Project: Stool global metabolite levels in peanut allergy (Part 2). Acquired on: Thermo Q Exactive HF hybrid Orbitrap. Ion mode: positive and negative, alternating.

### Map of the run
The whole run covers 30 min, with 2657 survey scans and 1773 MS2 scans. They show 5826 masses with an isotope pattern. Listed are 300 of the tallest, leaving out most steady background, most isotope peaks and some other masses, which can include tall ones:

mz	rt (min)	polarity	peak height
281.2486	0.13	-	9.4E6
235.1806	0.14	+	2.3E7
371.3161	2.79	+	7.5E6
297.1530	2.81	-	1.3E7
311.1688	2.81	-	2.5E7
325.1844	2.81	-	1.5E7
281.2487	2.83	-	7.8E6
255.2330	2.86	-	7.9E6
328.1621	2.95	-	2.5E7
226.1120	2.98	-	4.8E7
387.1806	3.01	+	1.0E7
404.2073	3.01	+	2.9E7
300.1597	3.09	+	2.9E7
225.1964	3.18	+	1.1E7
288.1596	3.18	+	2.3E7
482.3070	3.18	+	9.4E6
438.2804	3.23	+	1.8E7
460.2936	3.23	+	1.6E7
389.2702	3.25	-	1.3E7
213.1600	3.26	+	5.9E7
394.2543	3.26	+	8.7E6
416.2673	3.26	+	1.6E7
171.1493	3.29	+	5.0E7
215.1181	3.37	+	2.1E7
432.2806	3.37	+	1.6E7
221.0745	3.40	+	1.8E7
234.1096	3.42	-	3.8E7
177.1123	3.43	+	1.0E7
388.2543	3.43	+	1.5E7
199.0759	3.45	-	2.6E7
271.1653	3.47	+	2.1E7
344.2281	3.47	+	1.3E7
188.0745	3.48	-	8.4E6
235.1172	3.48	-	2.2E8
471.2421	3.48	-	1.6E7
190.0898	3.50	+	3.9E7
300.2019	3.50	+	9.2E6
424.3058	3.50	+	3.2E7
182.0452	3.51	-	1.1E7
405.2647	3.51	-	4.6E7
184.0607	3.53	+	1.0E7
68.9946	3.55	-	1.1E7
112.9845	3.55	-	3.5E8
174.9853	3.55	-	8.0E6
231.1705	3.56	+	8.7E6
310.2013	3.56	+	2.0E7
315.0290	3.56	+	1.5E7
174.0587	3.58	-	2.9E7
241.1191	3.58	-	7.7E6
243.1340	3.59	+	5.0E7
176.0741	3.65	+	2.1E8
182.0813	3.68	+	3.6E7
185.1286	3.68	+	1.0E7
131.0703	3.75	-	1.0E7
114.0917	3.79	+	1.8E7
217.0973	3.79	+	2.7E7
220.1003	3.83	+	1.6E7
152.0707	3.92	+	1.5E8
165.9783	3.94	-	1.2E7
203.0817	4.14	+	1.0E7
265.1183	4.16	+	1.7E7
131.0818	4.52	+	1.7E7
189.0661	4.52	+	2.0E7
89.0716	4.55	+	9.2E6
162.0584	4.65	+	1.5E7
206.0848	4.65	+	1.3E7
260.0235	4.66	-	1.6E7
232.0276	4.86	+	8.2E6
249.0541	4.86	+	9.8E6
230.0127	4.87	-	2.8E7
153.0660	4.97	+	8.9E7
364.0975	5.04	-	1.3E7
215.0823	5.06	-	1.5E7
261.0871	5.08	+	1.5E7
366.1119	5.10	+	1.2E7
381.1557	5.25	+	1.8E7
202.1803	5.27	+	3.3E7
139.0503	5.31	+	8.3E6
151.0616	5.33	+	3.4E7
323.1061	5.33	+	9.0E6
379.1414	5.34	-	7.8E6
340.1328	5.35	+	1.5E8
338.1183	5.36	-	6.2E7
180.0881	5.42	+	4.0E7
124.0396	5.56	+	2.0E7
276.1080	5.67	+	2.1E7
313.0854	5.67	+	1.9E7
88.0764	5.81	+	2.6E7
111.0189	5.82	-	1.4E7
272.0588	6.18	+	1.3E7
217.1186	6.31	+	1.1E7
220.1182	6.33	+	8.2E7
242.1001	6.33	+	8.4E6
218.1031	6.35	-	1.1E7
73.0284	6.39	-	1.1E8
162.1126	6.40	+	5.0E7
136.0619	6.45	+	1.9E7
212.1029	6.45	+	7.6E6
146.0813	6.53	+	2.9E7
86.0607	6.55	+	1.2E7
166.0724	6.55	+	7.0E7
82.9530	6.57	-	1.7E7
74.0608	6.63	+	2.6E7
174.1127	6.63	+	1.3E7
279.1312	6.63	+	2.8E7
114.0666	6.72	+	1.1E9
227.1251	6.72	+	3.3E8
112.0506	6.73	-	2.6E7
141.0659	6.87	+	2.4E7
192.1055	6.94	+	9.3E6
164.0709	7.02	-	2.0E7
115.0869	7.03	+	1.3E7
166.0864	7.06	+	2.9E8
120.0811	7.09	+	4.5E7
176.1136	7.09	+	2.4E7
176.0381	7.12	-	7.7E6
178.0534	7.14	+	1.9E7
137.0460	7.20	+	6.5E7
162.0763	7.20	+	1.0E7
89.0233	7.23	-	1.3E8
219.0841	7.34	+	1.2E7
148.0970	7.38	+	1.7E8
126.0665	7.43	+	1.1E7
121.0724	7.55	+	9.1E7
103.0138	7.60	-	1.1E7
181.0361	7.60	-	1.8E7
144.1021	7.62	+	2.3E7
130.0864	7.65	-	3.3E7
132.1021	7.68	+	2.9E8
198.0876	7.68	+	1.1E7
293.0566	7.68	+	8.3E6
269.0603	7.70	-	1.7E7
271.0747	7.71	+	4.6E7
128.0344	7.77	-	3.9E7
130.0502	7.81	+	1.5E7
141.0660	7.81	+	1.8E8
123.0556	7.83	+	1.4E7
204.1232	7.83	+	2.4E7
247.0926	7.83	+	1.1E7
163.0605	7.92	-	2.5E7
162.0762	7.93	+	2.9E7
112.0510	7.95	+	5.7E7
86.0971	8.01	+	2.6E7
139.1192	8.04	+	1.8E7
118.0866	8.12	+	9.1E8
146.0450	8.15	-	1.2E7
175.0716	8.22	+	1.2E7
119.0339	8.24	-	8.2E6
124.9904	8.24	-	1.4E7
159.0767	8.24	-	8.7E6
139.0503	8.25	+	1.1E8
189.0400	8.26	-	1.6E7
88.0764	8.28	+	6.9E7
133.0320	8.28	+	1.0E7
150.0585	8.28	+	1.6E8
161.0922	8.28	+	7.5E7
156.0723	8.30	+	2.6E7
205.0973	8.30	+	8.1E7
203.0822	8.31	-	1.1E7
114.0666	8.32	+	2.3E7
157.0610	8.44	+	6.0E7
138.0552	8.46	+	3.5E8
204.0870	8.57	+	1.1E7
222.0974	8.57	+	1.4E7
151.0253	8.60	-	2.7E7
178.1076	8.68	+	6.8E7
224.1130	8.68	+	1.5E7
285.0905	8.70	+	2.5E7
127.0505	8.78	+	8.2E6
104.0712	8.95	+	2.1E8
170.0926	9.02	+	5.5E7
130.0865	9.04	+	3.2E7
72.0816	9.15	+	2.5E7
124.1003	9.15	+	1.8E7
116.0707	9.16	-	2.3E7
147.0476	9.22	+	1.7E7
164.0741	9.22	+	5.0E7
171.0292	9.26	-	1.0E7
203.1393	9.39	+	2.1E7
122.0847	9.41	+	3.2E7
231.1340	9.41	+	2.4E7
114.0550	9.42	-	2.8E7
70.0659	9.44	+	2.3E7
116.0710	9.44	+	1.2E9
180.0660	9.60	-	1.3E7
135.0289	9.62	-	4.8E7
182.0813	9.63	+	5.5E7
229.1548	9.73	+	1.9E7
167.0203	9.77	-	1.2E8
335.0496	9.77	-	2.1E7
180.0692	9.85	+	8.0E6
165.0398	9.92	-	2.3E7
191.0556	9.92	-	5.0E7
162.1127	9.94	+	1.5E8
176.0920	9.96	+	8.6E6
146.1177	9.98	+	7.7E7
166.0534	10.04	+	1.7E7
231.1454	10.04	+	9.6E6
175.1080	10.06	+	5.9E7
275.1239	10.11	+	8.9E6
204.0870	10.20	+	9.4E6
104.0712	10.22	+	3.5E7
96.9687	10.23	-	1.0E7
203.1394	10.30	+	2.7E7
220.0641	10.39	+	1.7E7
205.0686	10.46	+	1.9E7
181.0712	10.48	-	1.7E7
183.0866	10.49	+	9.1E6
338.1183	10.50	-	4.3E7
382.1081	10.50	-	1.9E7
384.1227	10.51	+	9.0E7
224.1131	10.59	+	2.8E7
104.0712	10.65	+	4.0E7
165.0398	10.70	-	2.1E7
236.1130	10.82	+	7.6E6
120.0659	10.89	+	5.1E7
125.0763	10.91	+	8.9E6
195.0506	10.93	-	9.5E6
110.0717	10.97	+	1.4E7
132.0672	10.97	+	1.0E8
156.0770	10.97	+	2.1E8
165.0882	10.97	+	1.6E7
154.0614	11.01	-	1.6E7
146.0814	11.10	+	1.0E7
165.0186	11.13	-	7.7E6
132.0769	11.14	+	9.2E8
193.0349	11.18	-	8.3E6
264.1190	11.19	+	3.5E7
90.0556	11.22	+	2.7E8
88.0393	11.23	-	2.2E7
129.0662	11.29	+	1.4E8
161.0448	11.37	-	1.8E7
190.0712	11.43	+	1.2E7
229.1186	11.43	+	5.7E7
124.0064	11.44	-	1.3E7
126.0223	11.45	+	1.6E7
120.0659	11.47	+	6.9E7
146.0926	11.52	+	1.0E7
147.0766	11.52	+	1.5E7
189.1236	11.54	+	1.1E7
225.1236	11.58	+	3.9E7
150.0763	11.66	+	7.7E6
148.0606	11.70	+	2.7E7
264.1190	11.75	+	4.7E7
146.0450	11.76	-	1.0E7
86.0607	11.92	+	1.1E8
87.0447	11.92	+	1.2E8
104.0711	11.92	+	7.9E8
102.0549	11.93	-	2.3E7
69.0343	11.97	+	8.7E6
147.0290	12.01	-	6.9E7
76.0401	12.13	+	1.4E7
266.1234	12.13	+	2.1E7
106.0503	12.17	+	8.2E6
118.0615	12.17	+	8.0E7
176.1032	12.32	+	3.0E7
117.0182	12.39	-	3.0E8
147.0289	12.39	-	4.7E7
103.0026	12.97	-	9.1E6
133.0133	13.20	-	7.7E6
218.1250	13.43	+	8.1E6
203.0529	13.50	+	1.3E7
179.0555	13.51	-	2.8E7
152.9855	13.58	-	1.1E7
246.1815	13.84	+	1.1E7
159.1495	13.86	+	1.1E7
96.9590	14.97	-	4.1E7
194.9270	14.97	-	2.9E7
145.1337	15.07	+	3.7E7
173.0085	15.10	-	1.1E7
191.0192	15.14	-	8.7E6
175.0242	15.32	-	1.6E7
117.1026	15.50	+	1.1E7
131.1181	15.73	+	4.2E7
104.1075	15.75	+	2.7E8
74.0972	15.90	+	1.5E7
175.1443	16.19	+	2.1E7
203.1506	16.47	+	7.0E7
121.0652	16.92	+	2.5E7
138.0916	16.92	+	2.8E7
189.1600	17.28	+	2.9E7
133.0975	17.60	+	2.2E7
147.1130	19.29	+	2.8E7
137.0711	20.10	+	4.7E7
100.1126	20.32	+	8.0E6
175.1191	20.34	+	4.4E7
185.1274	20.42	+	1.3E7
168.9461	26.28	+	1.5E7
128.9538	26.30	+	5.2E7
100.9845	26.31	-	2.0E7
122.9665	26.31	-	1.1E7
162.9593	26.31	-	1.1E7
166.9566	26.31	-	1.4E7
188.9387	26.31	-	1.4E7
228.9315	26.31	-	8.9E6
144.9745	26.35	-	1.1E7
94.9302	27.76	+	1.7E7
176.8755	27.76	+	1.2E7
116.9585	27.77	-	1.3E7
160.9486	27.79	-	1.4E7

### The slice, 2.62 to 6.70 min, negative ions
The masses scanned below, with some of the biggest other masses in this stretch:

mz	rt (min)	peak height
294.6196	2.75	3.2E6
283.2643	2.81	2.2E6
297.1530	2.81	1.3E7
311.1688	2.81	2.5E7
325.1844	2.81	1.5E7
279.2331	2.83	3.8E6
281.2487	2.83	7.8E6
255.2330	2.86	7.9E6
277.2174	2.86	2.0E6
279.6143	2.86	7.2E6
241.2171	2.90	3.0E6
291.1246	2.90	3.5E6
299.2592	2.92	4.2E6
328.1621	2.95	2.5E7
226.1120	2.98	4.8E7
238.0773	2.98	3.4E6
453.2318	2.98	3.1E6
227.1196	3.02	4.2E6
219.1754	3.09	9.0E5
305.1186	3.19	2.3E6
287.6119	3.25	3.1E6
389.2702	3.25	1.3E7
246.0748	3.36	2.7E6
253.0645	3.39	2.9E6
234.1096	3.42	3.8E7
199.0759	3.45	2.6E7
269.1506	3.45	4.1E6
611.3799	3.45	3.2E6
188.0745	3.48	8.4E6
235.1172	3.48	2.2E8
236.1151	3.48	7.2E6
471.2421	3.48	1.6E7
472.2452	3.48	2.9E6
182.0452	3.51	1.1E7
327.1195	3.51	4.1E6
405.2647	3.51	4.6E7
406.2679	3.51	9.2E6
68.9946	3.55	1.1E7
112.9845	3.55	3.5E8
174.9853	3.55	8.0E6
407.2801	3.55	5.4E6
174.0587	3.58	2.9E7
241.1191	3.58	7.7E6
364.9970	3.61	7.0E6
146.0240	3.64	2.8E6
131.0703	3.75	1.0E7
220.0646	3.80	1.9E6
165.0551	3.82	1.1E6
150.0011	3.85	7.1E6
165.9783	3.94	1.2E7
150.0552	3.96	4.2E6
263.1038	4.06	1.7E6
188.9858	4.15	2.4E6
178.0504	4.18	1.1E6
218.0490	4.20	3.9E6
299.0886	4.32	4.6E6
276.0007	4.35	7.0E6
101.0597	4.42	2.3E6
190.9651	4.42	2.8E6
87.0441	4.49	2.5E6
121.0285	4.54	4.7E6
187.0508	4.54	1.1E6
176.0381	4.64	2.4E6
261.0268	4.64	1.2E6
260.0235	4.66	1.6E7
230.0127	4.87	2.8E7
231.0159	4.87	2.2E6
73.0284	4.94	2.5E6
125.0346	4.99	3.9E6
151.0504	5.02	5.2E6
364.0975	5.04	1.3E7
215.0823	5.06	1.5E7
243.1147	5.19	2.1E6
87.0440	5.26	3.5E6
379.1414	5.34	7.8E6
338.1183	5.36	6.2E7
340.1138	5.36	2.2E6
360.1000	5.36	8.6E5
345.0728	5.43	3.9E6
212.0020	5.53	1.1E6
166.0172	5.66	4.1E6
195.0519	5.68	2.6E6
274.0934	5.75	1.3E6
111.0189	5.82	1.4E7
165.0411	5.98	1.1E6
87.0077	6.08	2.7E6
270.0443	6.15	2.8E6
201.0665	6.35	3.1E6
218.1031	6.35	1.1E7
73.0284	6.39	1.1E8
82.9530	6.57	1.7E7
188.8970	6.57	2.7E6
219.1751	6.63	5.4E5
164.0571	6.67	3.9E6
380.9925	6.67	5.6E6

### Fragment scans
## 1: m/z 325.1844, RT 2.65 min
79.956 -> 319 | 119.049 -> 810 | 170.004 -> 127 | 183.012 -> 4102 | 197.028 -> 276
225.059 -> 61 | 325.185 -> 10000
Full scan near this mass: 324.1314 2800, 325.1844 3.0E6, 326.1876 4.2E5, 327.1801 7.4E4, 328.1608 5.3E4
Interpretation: Ion C18H29O3S-, likely [M-H]- of C18H30O3S; structure open. Class: Benzene and substituted derivatives.
Peak assignments: 183.012 C8H7O3S- | 197.028 C9H9O3S- | 325.185 C18H29O3S- (precursor)
Chance of each structure for C18H30O3S [M-H]-: 4-dodecan-3-ylbenzenesulfonic acid, CCCCCCCCCC(CC)c1ccc(S(=O)(=O)O)cc1 (17%) | 4-dodecan-6-ylbenzenesulfonic acid, CCCCCCC(CCCCC)c1ccc(S(=O)(=O)O)cc1 (12%) | 4-dodecan-2-ylbenzenesulfonic acid, CCCCCCCCCCC(C)c1ccc(S(=O)(=O)O)cc1 (6%) | Dodecylbenzenesulfonic acid, CCCCCCCCCCCCc1ccc(S(=O)(=O)O)cc1 (5%) | not listed (60%)

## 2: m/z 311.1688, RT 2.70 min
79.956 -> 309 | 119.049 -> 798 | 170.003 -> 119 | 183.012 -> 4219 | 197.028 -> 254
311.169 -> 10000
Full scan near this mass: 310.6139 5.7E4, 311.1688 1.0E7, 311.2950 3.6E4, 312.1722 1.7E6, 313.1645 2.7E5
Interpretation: Ion C17H27O3S-, likely [M-H]- of C17H28O3S; structure open.
Peak assignments: 183.012 C8H7O3S- | 197.028 C9H9O3S- | 311.169 C17H27O3S- (precursor)

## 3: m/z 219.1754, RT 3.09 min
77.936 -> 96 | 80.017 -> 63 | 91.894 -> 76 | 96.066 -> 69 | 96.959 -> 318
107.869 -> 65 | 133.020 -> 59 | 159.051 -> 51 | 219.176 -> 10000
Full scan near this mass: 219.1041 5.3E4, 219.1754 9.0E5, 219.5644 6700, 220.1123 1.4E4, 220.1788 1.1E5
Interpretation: Ion formula probably C15H23O-.

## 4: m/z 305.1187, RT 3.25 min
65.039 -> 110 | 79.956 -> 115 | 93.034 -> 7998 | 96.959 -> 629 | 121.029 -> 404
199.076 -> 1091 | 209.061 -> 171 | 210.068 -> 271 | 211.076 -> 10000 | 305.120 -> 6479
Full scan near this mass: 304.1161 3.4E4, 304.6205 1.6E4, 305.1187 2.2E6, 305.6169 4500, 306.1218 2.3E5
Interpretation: Ion formula C20H17O3-; adduct and structure open.
Peak assignments: 93.034 C6H5O- | 121.029 C7H5O2- | 199.076 C13H11O2- | 211.076 C14H11O2- loss of C6H6O | 305.120 C20H17O3- (precursor)

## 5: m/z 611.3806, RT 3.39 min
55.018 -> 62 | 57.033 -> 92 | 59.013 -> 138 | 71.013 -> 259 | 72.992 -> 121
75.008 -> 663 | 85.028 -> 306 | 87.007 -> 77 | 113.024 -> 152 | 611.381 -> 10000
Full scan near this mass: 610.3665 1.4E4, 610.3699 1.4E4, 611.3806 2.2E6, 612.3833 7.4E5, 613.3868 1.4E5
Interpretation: Ion formula probably C33H55O10-. This spectrum alone may not be enough to confirm it.

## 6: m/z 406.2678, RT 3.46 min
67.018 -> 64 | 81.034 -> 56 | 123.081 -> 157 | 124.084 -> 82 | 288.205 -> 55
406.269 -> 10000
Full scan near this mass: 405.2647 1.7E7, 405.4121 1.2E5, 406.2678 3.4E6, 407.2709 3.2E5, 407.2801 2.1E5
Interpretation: Ion formula C24H37O5-; adduct and structure open. The selected precursor is its M+1 isotope peak.

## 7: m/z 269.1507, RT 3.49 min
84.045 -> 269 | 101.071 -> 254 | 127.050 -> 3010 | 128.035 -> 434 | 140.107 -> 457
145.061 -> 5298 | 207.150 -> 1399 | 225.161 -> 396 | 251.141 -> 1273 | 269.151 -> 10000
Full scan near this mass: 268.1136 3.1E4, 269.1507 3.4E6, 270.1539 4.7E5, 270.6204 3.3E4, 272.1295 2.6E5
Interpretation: Ion C13H21N2O4-, likely [M-H]- of C13H22N2O4; structure open.
Peak assignments: 84.045 C4H6NO- | 127.050 C5H7N2O2- | 128.035 C5H6NO3- | 140.107 C8H14NO- | 145.061 C5H9N2O3- | 207.150 C12H19N2O- loss of CH2O3 | 225.161 C12H21N2O2- loss of CO2 | 251.141 C13H19N2O3- loss of H2O | 269.151 C13H21N2O4- (precursor)

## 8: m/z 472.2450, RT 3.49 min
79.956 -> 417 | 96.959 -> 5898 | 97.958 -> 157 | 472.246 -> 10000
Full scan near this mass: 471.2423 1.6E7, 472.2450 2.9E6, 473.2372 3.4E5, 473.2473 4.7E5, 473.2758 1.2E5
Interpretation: Ion C24H39O7S-, likely [M-H]- of C24H40O7S; structure open. The selected precursor is its M+1 isotope peak.

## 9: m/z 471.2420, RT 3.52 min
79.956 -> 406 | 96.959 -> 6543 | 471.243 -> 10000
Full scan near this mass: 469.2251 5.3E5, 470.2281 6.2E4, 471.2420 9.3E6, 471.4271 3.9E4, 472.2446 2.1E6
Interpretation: Ion formula probably C24H39O7S-. This scan alone may not settle the call.

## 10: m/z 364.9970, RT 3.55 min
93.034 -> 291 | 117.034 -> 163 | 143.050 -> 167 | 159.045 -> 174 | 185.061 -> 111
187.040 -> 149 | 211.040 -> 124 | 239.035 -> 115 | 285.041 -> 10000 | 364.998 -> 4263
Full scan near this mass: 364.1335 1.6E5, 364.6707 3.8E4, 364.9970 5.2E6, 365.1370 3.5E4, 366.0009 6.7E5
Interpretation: Ion C15H9O9S-, likely [M-H]- of C15H10O9S; structure open.
Peak assignments: 285.041 C15H9O6- loss of SO3 | 364.998 C15H9O9S- (precursor)

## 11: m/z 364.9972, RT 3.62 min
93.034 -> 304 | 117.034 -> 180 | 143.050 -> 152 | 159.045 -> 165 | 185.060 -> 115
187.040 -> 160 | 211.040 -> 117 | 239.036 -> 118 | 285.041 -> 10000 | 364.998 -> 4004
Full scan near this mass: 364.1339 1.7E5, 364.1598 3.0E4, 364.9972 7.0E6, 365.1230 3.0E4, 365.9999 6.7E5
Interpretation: Ion C15H9O9S-, likely [M-H]- of C15H10O9S; structure open.
Peak assignments: 285.041 C15H9O6- loss of SO3 | 364.998 C15H9O9S- (precursor)

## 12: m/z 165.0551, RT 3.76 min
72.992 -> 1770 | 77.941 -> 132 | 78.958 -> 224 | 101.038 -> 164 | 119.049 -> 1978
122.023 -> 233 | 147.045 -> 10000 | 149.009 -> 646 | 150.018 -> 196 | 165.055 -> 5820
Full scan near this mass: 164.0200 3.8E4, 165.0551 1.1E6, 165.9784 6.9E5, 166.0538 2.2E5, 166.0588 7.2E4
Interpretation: Ion formula probably C9H9O3-. This spectrum alone may not be enough to confirm it.
Peak assignments: 119.049 C8H7O- loss of CH2O2 | 147.045 C9H7O2- loss of H2O | 165.055 C9H9O3- (precursor)

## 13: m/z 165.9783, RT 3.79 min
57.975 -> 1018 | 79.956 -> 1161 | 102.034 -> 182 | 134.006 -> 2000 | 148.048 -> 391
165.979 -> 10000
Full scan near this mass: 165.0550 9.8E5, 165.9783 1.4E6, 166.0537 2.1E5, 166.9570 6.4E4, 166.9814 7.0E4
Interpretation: [M-H]- of C7H5NS2, probably 2-Mercaptobenzothiazole, Sc1nc2ccccc2s1.

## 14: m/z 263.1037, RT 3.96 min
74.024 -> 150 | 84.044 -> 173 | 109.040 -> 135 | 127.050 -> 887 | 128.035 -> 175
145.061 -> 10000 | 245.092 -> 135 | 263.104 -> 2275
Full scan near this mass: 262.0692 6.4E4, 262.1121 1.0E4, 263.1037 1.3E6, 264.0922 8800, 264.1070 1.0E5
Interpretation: C13H16N2O4, seen as [M-H]-. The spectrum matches Phenylacetylglutamine, OC(=O)C(CCC(N)=O)NC(=O)Cc1ccccc1 (MSI level 2).
Peak assignments: 128.035 C5H6NO3- (piece *C(CCC(N)=O)C(=O)O) | 145.061 C5H9N2O3- (piece *NC(CCC(N)=O)C(=O)O) | 263.104 C13H15N2O4- (precursor)

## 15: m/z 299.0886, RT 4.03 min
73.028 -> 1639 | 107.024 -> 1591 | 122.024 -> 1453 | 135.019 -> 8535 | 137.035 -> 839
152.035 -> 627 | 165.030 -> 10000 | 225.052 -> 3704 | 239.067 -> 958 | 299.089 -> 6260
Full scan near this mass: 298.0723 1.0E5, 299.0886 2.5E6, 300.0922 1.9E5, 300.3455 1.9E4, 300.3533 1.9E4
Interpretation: Tentative formulas, best first: C12H15N2O7-, score 0.82. Top candidate: [M-H]- of C12H16N2O7. Under C12H15N2O7-: fragments: 239.067 C10H11N2O5-, 225.052 C9H9N2O5-, 165.030 C7H5N2O3-, 152.035 C7H6NO3-, 137.035 C6H5N2O2-, 122.024 C6H4NO2-, 107.024 C5H3N2O-, 73.028 C3H5O2-. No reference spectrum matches.

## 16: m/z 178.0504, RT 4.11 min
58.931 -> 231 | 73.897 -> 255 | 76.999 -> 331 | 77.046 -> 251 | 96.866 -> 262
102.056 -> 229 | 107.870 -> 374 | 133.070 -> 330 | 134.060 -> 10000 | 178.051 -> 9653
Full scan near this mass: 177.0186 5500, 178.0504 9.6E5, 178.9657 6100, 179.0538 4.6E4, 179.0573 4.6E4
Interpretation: Precursor loses CO2 to 134.060. Tentative formulas, best first: C9H8NO3-, score 0.93. Top candidate: [M-H]- of C9H9NO3. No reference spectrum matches.

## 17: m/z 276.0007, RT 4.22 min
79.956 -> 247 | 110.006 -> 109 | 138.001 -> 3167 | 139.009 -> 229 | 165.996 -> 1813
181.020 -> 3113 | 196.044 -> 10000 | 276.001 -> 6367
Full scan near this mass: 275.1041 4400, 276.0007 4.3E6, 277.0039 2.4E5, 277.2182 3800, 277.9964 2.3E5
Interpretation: Tentatively 3-(methylthio)acetaminophen sulfate, CSc1cc(NC(C)=O)ccc1OS(=O)(=O)O (C9H11NO5S2, [M-H]-).
Peak assignments: 138.001 C6H4NOS- | 165.996 C7H4NO2S- | 181.020 C8H7NO2S-• | 196.044 C9H10NO2S- loss of SO3 | 276.001 C9H10NO5S2- (precursor)
Chance of each structure for C9H11NO5S2 [M-H]-: 3-(methylthio)acetaminophen sulfate, CSc1cc(NC(C)=O)ccc1OS(=O)(=O)O (68%) | not listed (32%)

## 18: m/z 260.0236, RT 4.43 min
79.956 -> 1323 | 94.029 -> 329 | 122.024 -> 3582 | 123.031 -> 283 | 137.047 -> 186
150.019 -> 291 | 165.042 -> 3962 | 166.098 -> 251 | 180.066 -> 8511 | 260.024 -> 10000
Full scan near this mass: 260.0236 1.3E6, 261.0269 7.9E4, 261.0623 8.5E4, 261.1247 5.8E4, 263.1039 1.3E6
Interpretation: Ion C9H10NO6S-, likely [M-H]- of C9H11NO6S; structure open.
Peak assignments: 122.024 C6H4NO2- | 165.042 C8H7NO3-• | 180.066 C9H10NO3- loss of SO3 | 260.024 C9H10NO6S- (precursor)
Chance of each structure for C9H11NO6S [M-H]-: (4-acetamido-2-methoxyphenyl) hydrogen sulfate, COc1cc(NC(C)=O)ccc1OS(=O)(=O)O (33%) | not listed (67%)

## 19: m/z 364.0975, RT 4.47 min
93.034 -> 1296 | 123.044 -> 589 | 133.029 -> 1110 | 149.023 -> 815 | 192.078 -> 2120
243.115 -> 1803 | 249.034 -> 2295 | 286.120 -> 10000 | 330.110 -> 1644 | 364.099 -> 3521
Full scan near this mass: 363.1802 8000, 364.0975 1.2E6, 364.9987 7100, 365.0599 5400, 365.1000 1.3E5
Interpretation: Ion C16H18N3O5S-, likely [M-H]- of C16H19N3O5S; structure open.
Peak assignments: 192.078 C9H10N3O2- | 243.115 C14H15N2O2- | 249.034 C11H9N2O3S- | 286.120 C15H16N3O3- loss of CH2O2S | 330.110 C16H16N3O5- loss of H2S | 364.099 C16H18N3O5S- (precursor)
Chance of each structure for C16H19N3O5S [M-H]-: Amoxicillin, CC1(C)SC2C(NC(=O)C(N)c3ccc(O)cc3)C(=O)N2C1C(=O)O (29%) | amoxicillin diketopiperazine, CC1(C)SC(C2NC(=O)C(c3ccc(O)cc3)NC2=O)NC1C(=O)O (20%) | not listed (51%)

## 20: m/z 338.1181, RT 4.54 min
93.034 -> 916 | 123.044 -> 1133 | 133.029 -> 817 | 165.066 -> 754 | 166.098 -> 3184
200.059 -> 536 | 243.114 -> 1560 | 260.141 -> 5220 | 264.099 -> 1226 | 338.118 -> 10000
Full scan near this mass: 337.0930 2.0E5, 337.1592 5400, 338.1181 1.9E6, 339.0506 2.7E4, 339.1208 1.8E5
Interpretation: Tentatively CC1(C)SC(CNC(=O)C(N)c2ccc(O)cc2)NC1C(=O)O or a related isomer (C15H21N3O4S, [M-H]-). Class: Carboxylic acids and derivatives.
Peak assignments: 133.029 C8H5O2- | 165.066 C8H9N2O2- | 166.098 C8H12N3O- | 200.059 C11H8N2O2-• | 243.114 C14H15N2O2- loss of CH5NO2S | 260.141 C14H18N3O2- loss of CH2O2S | 264.099 C12H14N3O4- loss of C3H6S | 338.118 C15H20N3O4S- (precursor)
Chance of each structure for C15H21N3O4S [M-H]-: CC1(C)SC(CNC(=O)C(N)c2ccc(O)cc2)NC1C(=O)O (27%) | not listed (73%)

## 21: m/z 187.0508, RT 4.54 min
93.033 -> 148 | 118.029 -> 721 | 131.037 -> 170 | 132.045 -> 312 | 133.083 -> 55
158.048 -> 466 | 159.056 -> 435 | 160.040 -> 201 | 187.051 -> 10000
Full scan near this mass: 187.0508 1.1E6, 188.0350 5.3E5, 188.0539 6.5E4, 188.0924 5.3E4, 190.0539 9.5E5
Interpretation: Precursor loses HCN to 160.040, CO to 159.056. No confident formula. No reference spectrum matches.

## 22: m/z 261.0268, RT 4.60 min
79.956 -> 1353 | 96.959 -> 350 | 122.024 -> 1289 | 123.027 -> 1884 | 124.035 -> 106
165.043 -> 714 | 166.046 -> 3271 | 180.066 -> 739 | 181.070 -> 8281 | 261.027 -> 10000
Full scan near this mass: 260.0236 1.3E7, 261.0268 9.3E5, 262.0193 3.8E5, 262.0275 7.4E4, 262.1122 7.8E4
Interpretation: Precursor loses SO3 to 181.070. Tentative formulas, best first: C10H13O4S2-, score 0.59. Top candidate: [M-H]- of C10H14O4S2. Under C10H13O4S2-: fragment formulas: 181.070 C10H13OS-, 123.027 C7H7S-. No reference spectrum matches.

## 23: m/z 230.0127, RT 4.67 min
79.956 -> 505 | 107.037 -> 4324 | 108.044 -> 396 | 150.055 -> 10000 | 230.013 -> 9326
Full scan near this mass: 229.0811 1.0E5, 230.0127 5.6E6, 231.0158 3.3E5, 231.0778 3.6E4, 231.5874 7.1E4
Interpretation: C8H9NO5S, seen as [M-H]-; assigned to Paracetamol sulfate, CC(=O)Nc1ccc(OS(=O)(=O)O)cc1.
Peak assignments: 107.037 C6H5NO-• | 150.055 C8H8NO2- (piece *Oc1ccc(NC(C)=O)cc1) | 230.013 C8H8NO5S- (precursor)
Chance of each structure for C8H9NO5S [M-H]-: Paracetamol sulfate, CC(=O)Nc1ccc(OS(=O)(=O)O)cc1 (93%) | not listed (7%)

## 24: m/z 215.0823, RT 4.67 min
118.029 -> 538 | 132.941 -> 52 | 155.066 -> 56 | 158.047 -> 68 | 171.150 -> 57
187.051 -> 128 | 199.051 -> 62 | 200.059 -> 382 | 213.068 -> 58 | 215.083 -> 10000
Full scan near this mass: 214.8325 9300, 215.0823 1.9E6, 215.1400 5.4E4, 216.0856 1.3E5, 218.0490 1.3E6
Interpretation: Ion C12H11N2O2-; neutral C12H12N2O2, RDBE 8; structure open.
Peak assignments: 118.029 C7H4NO- loss of C5H7NO | 187.051 C10H7N2O2- loss of C2H4 | 199.051 C11H7N2O2- loss of CH4 | 200.059 C11H8N2O2-• | 215.083 C12H11N2O2- (precursor)

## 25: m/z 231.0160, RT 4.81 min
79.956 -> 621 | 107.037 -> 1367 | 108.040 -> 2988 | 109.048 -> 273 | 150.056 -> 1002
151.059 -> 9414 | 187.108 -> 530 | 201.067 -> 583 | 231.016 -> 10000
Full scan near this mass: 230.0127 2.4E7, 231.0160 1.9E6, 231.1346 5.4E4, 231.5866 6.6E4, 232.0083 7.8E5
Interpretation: Ion formula probably C8H8NO5S-. The selected precursor is its M+1 isotope peak.

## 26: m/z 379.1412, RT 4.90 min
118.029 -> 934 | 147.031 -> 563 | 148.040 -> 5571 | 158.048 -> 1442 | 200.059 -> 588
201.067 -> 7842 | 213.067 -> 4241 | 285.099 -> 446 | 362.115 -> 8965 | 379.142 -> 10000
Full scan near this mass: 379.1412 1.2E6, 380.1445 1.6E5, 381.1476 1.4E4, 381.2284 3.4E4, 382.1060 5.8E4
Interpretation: Ion formula probably C20H19N4O4-.
Peak assignments: 118.029 C7H4NO- | 158.048 C9H6N2O-• | 201.067 C11H9N2O2- | 213.067 C12H9N2O2- | 285.099 C14H13N4O3- loss of C6H6O | 362.115 C20H16N3O4- loss of NH3 | 379.142 C20H19N4O4- (precursor)
Chance of each structure for C20H20N4O4 [M-H]-: NC(C(=O)NCCc1cnc(-c2ccc(O)cc2)c(=O)[nH]1)c1ccc(O)cc1 (15%) | not listed (85%)

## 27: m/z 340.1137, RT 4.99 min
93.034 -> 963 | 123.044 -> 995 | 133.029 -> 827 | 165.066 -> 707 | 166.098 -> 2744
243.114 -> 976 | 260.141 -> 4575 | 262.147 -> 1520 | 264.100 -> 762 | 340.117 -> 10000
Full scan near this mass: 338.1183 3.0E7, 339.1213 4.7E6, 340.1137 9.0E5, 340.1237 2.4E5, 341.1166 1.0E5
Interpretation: Tentative formulas, best first: C18H18N3O2S-, score 0.40. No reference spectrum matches.

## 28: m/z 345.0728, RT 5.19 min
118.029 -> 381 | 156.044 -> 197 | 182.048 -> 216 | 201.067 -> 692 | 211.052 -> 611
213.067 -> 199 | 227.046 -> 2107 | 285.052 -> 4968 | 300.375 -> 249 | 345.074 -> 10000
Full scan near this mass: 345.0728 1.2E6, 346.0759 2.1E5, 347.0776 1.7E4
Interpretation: Ion formula probably C16H13N2O7-.
Peak assignments: 118.029 C7H4NO- | 201.067 C11H9N2O2- | 211.052 C12H7N2O2- | 227.046 C12H7N2O3- | 285.052 C14H9N2O5- loss of C2H4O2 | 345.074 C16H13N2O7- (precursor)

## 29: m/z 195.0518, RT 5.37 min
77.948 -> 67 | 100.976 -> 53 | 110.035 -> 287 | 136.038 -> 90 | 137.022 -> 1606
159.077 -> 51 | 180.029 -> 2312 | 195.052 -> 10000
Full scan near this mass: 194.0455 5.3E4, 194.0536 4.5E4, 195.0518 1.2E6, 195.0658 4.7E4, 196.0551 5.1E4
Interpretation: Ion formula C7H7N4O3-; adduct and structure open.
Peak assignments: 137.022 C5H3N3O2-• | 180.029 C6H4N4O3-• | 195.052 C7H7N4O3- (precursor)

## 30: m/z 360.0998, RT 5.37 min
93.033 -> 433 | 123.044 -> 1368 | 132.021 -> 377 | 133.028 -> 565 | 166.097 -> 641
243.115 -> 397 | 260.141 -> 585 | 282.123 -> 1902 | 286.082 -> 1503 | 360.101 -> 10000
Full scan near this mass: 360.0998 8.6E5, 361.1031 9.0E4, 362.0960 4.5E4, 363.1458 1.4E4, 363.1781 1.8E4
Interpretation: This mass peaks at the same time as that of scan 20, and together they fit one molecule, C15H21N3O4S, as [M-H]- there and [M+Na-2H]- here. Going by this scan only: Tentative formulas, best first: C15H17F3N3O2S-, score 0.63. Top candidate: [M-H]- of C15H18F3N3O2S. Under C15H17F3N3O2S-: assigned product ions: 282.123 C14H15F3N3-, 243.115 C14H15N2O2-. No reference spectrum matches.

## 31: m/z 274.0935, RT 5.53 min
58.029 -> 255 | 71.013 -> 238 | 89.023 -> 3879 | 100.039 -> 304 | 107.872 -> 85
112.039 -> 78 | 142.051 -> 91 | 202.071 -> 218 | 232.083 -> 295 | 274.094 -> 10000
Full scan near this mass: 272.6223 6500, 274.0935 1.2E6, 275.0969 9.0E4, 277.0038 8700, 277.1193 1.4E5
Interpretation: Ion C11H16NO7-, likely [M-H]- of C11H17NO7; structure open.
Peak assignments: 89.023 C3H5O3- | 202.071 C8H12NO5- loss of C3H4O2 | 232.083 C9H14NO6- loss of C2H2O | 274.094 C11H16NO7- (precursor)
Chance of each structure for C11H17NO7 [M-H]-: CC(O)=NC1C2OCC(O2)C(O)C1OC(C)C(=O)O (43%) | CC(=O)NC1C2COC(O2)C(O)C1OC(C)C(=O)O (6%) | not listed (51%)

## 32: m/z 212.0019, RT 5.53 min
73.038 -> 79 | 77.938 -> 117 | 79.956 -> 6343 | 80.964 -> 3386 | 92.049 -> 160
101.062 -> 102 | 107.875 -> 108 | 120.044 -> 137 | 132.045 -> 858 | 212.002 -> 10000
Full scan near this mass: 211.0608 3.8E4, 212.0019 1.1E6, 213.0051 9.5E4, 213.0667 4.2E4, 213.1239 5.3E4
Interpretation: Ion formula probably C8H6NO4S-. This spectrum alone may not be enough to confirm it.

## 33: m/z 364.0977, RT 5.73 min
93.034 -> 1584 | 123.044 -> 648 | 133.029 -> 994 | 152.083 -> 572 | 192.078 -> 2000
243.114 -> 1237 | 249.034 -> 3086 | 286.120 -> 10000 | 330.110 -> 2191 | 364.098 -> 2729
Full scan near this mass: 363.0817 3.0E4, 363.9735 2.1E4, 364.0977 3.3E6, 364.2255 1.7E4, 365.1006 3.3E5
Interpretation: Ion C16H18N3O5S-, likely [M-H]- of C16H19N3O5S; structure open.
Peak assignments: 152.083 C7H10N3O- | 192.078 C9H10N3O2- | 243.114 C14H15N2O2- | 249.034 C11H9N2O3S- | 286.120 C15H16N3O3- loss of CH2O2S | 330.110 C16H16N3O5- loss of H2S | 364.098 C16H18N3O5S- (precursor)
Chance of each structure for C16H19N3O5S [M-H]-: Amoxicillin, CC1(C)SC2C(NC(=O)C(N)c3ccc(O)cc3)C(=O)N2C1C(=O)O (29%) | amoxicillin diketopiperazine, CC1(C)SC(C2NC(=O)C(c3ccc(O)cc3)NC2=O)NC1C(=O)O (20%) | not listed (51%)

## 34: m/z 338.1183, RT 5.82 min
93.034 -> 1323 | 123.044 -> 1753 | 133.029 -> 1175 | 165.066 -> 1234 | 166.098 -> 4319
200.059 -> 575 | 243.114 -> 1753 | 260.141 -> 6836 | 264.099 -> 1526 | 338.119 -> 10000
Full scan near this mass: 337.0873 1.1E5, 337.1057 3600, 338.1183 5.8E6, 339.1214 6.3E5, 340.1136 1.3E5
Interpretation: Tentatively CC1(C)SC(CNC(=O)C(N)c2ccc(O)cc2)NC1C(=O)O or a related isomer (C15H21N3O4S, [M-H]-).
Peak assignments: 93.034 C4H3N3-• | 165.066 C8H9N2O2- | 166.098 C8H12N3O- | 243.114 C14H15N2O2- loss of CH5NO2S | 260.141 C14H18N3O2- loss of CH2O2S | 264.099 C12H14N3O4- loss of C3H6S | 338.119 C15H20N3O4S- (precursor)
Chance of each structure for C15H21N3O4S [M-H]-: CC1(C)SC(CNC(=O)C(N)c2ccc(O)cc2)NC1C(=O)O (27%) | not listed (73%)

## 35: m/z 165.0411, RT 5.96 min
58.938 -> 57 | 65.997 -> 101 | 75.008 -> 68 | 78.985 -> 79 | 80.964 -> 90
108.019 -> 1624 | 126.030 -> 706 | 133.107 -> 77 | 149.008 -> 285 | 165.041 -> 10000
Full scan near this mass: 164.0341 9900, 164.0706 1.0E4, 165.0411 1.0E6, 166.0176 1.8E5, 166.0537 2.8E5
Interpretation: Tentatively 1-Methylxanthine, Cn1c(=O)[nH]c2nc[nH]c2c1=O or a related isomer (C6H6N4O2, [M-H]-).
Peak assignments: 108.019 C4H2N3O- loss of C2H3NO | 165.041 C6H5N4O2- (precursor)
Chance of each structure for C6H6N4O2 [M-H]-: 1-Methylxanthine, Cn1c(=O)[nH]c2nc[nH]c2c1=O (31%) | not listed (69%)

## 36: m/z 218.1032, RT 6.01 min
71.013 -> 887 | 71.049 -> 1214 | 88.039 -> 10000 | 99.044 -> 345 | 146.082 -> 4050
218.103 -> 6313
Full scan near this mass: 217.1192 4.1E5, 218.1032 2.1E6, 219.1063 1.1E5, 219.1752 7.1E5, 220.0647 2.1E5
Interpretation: Putatively pantothenic acid (C9H17NO5, [M-H]-): CC(C)(CO)C(O)C(=O)NCCC(=O)O.
Peak assignments: 71.013 C3H3O2- | 88.039 C3H6NO2- | 146.082 C6H12NO3- (piece *NC(=O)C(O)C(C)(C)CO) | 218.103 C9H16NO5- (precursor)

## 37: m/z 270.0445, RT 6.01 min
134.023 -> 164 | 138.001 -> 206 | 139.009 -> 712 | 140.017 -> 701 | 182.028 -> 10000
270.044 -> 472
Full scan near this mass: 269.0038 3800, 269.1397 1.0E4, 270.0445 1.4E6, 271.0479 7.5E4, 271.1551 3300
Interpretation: Probably not a sample metabolite as such: iron adduct ion, FeC10H16NO4-.

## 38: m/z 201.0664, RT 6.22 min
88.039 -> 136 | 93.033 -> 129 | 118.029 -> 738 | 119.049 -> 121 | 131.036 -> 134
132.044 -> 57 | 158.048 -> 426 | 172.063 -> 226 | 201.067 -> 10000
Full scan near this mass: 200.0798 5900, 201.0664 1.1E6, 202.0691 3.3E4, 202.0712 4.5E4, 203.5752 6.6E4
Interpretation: Ion C11H9N2O2-, likely [M-H]- of C11H10N2O2; structure open.
Peak assignments: 118.029 C7H4NO- loss of C4H5NO | 158.048 C9H6N2O-• | 172.063 C10H8N2O-• | 201.067 C11H9N2O2- (precursor)

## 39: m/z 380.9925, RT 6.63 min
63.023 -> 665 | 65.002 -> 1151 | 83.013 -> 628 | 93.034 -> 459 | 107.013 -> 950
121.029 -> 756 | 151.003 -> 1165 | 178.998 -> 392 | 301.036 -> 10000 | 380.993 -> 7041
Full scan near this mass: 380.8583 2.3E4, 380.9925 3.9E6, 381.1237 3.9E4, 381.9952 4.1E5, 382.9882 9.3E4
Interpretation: Tentatively quercetin 3'-sulfate, O=c1c(O)c(-c2ccc(O)c(OS(=O)(=O)O)c2)oc2cc(O)cc(O)c12 or a related isomer (C15H10O10S, [M-H]-).
Peak assignments: 83.013 C4H3O2- | 121.029 C7H5O2- | 301.036 C15H9O7- loss of SO3 | 380.993 C15H9O10S- (precursor)

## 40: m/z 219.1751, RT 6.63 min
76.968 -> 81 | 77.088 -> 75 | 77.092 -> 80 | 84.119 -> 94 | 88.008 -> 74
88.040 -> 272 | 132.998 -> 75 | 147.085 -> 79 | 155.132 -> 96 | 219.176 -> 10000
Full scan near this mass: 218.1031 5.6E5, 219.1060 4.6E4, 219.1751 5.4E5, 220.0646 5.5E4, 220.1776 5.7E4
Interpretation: Ion formula probably C15H23O-. This scan alone may not settle the call.

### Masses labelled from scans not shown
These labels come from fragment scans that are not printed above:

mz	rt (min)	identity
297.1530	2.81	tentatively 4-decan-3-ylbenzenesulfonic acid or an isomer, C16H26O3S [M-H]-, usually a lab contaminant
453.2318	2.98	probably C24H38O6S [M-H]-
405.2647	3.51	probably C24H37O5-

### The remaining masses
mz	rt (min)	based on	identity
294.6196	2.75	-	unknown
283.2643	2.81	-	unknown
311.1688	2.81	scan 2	probably C17H28O3S [M-H]-
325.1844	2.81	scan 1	probably C18H30O3S [M-H]-
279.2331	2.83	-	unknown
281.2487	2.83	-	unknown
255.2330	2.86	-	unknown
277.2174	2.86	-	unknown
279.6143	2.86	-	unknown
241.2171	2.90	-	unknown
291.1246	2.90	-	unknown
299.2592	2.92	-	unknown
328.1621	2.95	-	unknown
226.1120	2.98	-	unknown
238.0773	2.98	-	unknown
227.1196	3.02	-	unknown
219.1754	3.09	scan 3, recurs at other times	tentatively C15H23O- (perhaps background, or a peak's tail)
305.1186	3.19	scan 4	C20H17O3-
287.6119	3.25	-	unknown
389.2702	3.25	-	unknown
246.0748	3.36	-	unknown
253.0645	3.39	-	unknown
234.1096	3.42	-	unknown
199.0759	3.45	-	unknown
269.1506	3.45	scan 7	probably C13H22N2O4 [M-H]-
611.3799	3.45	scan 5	tentatively C33H55O10-
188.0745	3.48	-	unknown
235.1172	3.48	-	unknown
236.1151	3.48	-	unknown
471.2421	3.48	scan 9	tentatively C24H39O7S-
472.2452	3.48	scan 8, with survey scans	probably an isotope peak of 471.2421
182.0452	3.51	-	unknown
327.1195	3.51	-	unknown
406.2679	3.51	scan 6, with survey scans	probably an isotope peak of 405.2647
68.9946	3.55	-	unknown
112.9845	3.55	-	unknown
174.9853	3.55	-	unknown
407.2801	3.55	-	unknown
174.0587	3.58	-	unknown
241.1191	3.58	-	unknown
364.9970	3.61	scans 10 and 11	probably C15H10O9S [M-H]-
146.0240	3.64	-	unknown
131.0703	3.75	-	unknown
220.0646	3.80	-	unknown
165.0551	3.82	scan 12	tentatively C9H9O3-
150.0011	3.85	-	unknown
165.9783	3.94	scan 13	likely 2-Mercaptobenzothiazole, C7H5NS2 [M-H]-, usually a lab contaminant
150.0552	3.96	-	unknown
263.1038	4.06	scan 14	putatively Phenylacetylglutamine, C13H16N2O4 [M-H]-
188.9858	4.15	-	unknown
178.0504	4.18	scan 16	unknown
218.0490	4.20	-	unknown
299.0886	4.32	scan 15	unknown
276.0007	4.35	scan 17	tentatively 3-(methylthio)acetaminophen sulfate, C9H11NO5S2 [M-H]-
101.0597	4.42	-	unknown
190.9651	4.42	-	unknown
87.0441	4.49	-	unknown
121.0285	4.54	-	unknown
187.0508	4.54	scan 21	unknown
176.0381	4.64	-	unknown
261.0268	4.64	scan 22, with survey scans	probably an isotope peak of 260.0235
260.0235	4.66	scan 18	probably C9H11NO6S [M-H]-
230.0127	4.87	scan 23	Paracetamol sulfate, C8H9NO5S [M-H]-
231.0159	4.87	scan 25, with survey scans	probably an isotope peak of 230.0127
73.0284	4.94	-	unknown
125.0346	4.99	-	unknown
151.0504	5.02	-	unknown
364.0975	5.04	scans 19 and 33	probably C16H19N3O5S [M-H]-
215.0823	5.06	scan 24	C12H11N2O2-
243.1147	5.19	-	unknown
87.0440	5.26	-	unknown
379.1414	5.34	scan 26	tentatively C20H19N4O4-
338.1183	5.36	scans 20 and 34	tentatively CC1(C)SC(CNC(=O)C(N)c2ccc(O)cc2)NC1C(=O)O or an isomer, C15H21N3O4S [M-H]-
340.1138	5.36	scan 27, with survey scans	probably an isotope peak of 338.1183
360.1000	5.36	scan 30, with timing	probably [M+Na-2H]- of the molecule that gives 338.1183 (tentatively CC1(C)SC(CNC(=O)C(N)c2ccc(O)cc2)NC1C(=O)O or an isomer)
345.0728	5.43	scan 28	tentatively C16H13N2O7-
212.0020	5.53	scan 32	tentatively C8H6NO4S-
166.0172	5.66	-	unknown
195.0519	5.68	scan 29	C7H7N4O3-
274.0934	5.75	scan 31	probably C11H17NO7 [M-H]-
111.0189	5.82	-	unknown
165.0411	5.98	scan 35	tentatively 1-Methylxanthine or an isomer, C6H6N4O2 [M-H]-
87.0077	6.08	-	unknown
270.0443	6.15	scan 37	probably an iron adduct ion
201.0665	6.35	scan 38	probably C11H10N2O2 [M-H]-
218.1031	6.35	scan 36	putatively pantothenic acid, C9H17NO5 [M-H]-
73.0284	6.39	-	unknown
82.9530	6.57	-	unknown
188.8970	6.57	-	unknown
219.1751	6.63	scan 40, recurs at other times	tentatively C15H23O- (perhaps background, or a peak's tail)
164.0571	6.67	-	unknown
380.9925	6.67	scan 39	tentatively quercetin 3'-sulfate or an isomer, C15H10O10S [M-H]-

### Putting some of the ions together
- At 5.36 min, 2 masses probably come from one molecule, tentatively CC1(C)SC(CNC(=O)C(N)c2ccc(O)cc2)NC1C(=O)O or an isomer (C15H21N3O4S): 338.1183 [M-H]- and 360.1000 [M+Na-2H]-.